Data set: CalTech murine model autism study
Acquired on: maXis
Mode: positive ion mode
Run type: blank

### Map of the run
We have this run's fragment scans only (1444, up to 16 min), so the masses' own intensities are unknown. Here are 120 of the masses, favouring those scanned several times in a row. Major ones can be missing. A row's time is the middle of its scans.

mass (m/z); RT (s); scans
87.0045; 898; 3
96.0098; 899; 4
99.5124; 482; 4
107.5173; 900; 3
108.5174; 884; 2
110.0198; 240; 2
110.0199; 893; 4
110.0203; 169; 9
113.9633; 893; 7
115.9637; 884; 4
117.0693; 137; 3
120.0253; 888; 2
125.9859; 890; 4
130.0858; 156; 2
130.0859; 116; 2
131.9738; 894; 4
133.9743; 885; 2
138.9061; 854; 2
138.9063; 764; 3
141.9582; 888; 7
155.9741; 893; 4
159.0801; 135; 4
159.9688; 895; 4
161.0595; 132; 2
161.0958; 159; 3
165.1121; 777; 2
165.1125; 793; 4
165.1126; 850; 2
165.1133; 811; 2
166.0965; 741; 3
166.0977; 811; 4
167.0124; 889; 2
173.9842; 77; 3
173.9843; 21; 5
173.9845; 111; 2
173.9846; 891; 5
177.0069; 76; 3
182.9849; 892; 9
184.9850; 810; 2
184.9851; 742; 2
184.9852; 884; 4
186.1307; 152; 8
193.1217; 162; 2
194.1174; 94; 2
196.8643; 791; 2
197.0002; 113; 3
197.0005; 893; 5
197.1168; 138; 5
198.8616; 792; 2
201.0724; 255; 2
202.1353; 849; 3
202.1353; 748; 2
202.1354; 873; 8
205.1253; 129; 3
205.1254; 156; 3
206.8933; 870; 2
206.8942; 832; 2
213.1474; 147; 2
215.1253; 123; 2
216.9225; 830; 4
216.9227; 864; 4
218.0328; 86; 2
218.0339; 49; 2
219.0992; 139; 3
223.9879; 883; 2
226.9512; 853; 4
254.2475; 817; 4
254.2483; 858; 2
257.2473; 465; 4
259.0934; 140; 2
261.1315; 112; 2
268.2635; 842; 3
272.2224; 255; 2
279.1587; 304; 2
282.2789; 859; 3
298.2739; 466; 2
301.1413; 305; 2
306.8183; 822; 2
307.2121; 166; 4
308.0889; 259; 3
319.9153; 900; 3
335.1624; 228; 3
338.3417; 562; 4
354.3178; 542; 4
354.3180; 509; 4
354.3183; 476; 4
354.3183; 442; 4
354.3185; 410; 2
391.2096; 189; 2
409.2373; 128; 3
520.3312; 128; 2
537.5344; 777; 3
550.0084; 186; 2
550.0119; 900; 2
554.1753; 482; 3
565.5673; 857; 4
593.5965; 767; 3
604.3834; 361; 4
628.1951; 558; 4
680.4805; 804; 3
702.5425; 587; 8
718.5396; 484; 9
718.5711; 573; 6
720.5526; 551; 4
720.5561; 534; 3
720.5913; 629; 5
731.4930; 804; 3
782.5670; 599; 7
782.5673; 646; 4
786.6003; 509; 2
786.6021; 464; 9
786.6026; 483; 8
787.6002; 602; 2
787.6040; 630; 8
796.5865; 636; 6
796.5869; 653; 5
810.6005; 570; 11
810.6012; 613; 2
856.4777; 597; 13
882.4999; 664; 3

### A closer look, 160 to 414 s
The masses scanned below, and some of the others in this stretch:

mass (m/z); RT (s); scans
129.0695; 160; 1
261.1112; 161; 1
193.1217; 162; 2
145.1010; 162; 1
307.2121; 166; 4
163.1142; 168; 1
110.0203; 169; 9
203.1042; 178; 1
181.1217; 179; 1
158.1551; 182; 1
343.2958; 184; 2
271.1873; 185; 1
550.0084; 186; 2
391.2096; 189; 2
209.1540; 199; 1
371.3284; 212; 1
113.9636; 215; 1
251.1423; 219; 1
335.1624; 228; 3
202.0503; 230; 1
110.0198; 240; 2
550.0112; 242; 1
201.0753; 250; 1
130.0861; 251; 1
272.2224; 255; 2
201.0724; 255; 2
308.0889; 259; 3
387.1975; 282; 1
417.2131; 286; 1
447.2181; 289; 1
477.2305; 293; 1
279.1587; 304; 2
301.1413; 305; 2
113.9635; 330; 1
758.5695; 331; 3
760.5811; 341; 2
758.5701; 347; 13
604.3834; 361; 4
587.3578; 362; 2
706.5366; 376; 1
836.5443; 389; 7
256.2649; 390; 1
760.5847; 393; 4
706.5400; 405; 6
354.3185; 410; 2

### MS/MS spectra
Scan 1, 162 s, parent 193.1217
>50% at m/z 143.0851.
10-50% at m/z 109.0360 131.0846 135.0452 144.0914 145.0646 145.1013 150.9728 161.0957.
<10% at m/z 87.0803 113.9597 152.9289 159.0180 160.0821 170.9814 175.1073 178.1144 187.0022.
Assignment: The ion is C12H17O2+. Confidence 0.97.
Peak assignments:
- 87.0803 = C5H11O+
- 131.0846 = C10H11+
- 143.0851 = C11H11+
- 145.0646 = C10H9O+
- 145.1013 = C11H13+
- 161.0957 = C11H13O+

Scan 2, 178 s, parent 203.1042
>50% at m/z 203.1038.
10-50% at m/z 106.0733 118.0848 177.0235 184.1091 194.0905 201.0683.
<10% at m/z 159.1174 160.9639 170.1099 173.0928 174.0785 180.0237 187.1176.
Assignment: Tentative composition C11H16NaO2+. This ion alone may not settle the call.

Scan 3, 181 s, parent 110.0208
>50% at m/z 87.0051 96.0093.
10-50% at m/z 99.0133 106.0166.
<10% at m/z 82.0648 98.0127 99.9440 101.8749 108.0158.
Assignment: Reads as inorganic or metal-containing ion. A better scan would help confirm this. Confidence 0.90.

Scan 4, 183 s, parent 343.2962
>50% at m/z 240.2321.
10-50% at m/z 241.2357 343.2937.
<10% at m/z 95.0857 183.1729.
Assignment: The ion is C19H39N2O3+. Confidence 1.00. Class: Carboxylic acids and derivatives.
Peak assignments:
- 183.1729 = C12H23O+
- 240.2321 = C15H30NO+
- 343.2937 = C19H39N2O3+ (precursor)

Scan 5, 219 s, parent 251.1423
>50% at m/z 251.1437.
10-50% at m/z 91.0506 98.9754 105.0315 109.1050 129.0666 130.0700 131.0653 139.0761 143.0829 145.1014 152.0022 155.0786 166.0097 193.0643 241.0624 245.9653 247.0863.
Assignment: Not annotated.

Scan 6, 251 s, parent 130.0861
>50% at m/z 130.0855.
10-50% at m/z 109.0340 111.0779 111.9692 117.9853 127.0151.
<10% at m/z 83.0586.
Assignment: The ion is C6H12NO2+.

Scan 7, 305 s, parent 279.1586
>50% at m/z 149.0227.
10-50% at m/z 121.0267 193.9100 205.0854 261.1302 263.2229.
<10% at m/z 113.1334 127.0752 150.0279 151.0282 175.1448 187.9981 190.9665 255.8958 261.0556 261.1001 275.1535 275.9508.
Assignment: Ion C16H23O4+, likely [M+H]+ of C16H22O4; structure open. Confidence 0.99. Class: Benzene and substituted derivatives.
Peak assignments:
- 113.1334 = C8H17+
- 127.0752 = C7H11O2+
- 149.0227 = C8H5O3+
- 205.0854 = C12H13O3+

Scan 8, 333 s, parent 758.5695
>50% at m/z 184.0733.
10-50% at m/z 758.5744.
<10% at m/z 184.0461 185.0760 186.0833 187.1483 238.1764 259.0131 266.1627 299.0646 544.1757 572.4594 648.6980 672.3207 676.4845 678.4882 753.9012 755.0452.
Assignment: phosphatidylcholine; PC 34:2; C42H80NO8P; [M+H]+.
Peak assignments:
- 184.0733 = C5H15NO4P+
- 758.5744 = C42H81NO8P+ (precursor)

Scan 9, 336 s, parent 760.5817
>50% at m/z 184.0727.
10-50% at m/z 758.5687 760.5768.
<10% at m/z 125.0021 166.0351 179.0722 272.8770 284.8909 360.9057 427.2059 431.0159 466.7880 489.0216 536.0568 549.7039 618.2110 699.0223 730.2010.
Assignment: Level 3: PC 34:1 | C42H82NO8P | [M+H]+. Only the total of carbons and double bonds is known.
Peak assignments:
- 184.0727 = C5H15NO4P+
- 760.5768 = C42H83NO8P+ (precursor)

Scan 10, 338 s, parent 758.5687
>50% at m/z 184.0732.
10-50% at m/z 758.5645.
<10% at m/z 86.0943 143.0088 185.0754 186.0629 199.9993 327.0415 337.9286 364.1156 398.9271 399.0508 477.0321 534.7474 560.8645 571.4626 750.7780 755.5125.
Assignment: Level 3: PC 34:2 | C42H80NO8P | [M+H]+.
Peak assignments:
- 184.0732 = C5H15NO4P+
- 758.5645 = C42H81NO8P+ (precursor)

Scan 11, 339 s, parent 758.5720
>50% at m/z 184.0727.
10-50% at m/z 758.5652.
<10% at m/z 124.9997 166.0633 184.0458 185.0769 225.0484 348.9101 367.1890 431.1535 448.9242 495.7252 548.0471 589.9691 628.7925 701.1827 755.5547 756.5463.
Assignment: PC 34:2, C42H80NO8P, [M+H]+; phosphatidylcholine by its class-specific fragments. Sum composition; the individual chains are not resolved.
Peak assignments:
- 184.0727 = C5H15NO4P+
- 758.5652 = C42H81NO8P+ (precursor)

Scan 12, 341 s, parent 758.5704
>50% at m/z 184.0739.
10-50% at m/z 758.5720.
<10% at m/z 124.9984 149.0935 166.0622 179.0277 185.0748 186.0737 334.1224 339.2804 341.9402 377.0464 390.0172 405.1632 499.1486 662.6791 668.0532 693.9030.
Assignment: PC 34:2, C42H80NO8P, [M+H]+; phosphatidylcholine by its class-specific fragments. Sum composition; the individual chains are not resolved.
Peak assignments:
- 124.9984 = C2H6O4P+
- 758.5720 = C42H81NO8P+ (precursor)

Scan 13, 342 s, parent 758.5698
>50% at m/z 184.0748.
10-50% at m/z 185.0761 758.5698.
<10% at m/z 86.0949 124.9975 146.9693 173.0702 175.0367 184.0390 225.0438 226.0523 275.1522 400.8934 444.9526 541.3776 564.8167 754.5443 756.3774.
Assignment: Level 3: PC 34:2 | C42H80NO8P | [M+H]+.
Peak assignments:
- 86.0949 = C5H12N+
- 184.0748 = C12H10NO+
- 758.5698 = C42H81NO8P+ (precursor)

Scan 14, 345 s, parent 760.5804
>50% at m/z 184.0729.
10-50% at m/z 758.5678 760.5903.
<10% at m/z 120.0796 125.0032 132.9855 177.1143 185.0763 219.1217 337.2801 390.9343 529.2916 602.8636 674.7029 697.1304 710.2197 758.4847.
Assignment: Level 3: PC 34:1 | C42H82NO8P | [M+H]+. Only the total of carbons and double bonds is known.
Peak assignments:
- 184.0729 = C5H15NO4P+
- 760.5903 = C42H83NO8P+ (precursor)

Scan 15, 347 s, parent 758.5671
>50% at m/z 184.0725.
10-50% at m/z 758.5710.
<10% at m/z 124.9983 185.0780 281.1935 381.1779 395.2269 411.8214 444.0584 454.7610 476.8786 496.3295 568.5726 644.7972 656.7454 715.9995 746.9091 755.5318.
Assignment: Level 3: PC 34:2 | C42H80NO8P | [M+H]+. Only the total of carbons and double bonds is known.
Peak assignments:
- 184.0725 = C5H15NO4P+
- 758.5710 = C42H81NO8P+ (precursor)

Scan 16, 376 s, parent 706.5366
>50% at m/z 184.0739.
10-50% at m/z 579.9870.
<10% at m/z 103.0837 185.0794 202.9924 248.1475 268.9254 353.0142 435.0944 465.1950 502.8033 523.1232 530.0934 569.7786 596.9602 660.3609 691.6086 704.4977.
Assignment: Level 3: PC 30:0 | C38H76NO8P | [M+H]+.
Peak assignments:
- 248.1475 = C11H22NO5+

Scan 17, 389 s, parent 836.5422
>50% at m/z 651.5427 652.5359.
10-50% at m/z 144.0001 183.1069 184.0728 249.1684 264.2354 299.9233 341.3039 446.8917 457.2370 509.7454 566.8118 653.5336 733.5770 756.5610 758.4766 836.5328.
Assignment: Tentative composition C46H79NO10P+.

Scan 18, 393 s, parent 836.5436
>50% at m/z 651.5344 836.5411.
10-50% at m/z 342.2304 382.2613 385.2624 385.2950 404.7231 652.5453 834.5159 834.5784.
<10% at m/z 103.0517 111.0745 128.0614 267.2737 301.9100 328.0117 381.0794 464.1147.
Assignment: PS 40:6, C46H78NO10P, [M+H]+; phosphatidylserine by its class-specific fragments. Sum composition; the individual chains are not resolved.
Peak assignments:
- 385.2950 = C22H41O5+
- 836.5411 = C46H79NO10P+ (precursor)

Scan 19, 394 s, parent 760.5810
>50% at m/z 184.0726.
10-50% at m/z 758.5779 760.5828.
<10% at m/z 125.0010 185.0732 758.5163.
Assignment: PC 34:1, C42H82NO8P, [M+H]+; phosphatidylcholine by its class-specific fragments. Sum composition; the individual chains are not resolved.
Peak assignments:
- 184.0726 = C5H15NO4P+
- 760.5828 = C42H83NO8P+ (precursor)

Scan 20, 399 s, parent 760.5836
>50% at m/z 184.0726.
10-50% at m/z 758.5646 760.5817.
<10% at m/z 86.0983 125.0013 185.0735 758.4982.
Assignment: Lipid: PC 34:1 (C42H82NO8P, [M+H]+).
Peak assignments:
- 184.0726 = C5H15NO4P+
- 760.5817 = C42H83NO8P+ (precursor)

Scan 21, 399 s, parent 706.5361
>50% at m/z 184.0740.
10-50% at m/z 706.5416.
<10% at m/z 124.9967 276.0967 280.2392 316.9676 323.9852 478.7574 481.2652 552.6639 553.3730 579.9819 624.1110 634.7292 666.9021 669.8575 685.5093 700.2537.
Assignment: Fragments are those of a phosphatidylcholine. Mass fits PC 30:0, C38H76NO8P, as [M+H]+.

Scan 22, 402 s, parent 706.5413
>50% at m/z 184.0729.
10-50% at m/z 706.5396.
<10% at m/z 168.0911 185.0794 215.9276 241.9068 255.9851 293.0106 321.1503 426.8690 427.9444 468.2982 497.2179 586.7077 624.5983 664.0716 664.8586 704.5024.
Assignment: Lipid: PC 30:0 (C38H76NO8P, [M+H]+). Only the total of carbons and double bonds is known.
Peak assignments:
- 184.0729 = C5H15NO4P+
- 185.0794 = C9H13O4+
- 706.5396 = C38H77NO8P+ (precursor)

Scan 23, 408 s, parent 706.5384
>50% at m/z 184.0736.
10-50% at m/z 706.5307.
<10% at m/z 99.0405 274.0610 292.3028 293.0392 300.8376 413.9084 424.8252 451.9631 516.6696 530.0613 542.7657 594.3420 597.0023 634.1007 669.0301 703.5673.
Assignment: Lipid: PC 30:0 (C38H76NO8P, [M+H]+).
Peak assignments:
- 184.0736 = C5H15NO4P+
- 706.5307 = C38H77NO8P+ (precursor)

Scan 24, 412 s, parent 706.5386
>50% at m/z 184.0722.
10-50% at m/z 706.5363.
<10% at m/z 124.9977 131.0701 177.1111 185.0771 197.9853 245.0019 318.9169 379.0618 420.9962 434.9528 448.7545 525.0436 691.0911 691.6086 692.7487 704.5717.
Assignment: phosphatidylcholine; PC 30:0; C38H76NO8P; [M+H]+. Sum composition; the individual chains are not resolved.
Peak assignments:
- 131.0701 = C6H11O3+
- 184.0722 = C5H15NO4P+
- 706.5363 = C38H77NO8P+ (precursor)

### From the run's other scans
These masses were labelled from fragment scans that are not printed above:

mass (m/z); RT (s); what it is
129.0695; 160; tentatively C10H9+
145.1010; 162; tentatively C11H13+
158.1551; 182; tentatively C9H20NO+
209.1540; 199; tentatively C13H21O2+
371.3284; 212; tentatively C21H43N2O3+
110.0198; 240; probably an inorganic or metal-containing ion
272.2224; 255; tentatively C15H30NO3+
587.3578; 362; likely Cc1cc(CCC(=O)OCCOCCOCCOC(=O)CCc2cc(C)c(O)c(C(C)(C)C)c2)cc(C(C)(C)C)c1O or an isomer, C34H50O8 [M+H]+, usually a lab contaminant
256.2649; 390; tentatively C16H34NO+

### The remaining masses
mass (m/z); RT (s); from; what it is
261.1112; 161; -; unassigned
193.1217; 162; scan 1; C12H17O2+
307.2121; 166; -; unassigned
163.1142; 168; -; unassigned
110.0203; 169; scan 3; probably an inorganic or metal-containing ion
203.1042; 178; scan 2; tentatively C11H16NaO2+
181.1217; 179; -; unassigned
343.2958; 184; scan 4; C19H39N2O3+
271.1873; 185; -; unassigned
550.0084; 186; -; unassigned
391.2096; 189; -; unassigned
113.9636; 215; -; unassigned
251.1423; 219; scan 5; unassigned
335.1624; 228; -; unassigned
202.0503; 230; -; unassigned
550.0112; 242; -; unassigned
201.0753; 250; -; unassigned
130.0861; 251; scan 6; probably C6H12NO2+
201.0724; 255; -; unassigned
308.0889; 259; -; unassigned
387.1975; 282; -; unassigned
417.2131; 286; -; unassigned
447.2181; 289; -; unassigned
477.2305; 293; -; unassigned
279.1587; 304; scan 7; probably C16H22O4 [M+H]+
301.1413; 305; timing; probably [M+Na]+ of the molecule that gives 279.1587 (C16H22O4)
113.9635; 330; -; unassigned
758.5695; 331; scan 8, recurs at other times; PC 34:2, C42H80NO8P [M+H]+ (perhaps background, or a peak's tail)
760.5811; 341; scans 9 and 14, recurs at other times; PC 34:1, C42H82NO8P [M+H]+ (perhaps background, or a peak's tail)
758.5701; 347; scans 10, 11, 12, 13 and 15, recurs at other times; PC 34:2, C42H80NO8P [M+H]+ (perhaps background, or a peak's tail)
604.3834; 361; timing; probably [M+NH4]+ of the molecule that gives 587.3578 (C34H50O8), usually a lab contaminant
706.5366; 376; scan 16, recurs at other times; PC 30:0, C38H76NO8P [M+H]+ (perhaps background, or a peak's tail)
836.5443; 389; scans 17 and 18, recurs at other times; PS 40:6, C46H78NO10P [M+H]+ (perhaps background, or a peak's tail)
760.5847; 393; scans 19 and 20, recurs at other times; PC 34:1, C42H82NO8P [M+H]+ (perhaps background, or a peak's tail)
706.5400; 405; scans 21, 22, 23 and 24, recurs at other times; PC 30:0, C38H76NO8P [M+H]+ (perhaps background, or a peak's tail)
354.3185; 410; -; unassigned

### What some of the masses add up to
- At 304 s, 2 masses probably come from one molecule, C16H22O4: 279.1587 [M+H]+ and 301.1413 [M+Na]+.
- At 362 s, 2 masses probably come from one molecule, likely Cc1cc(CCC(=O)OCCOCCOCCOC(=O)CCc2cc(C)c(O)c(C(C)(C)C)c2)cc(C(C)(C)C)c1O or an isomer (C34H50O8), usually a lab contaminant: 587.3578 [M+H]+ and 604.3834 [M+NH4]+.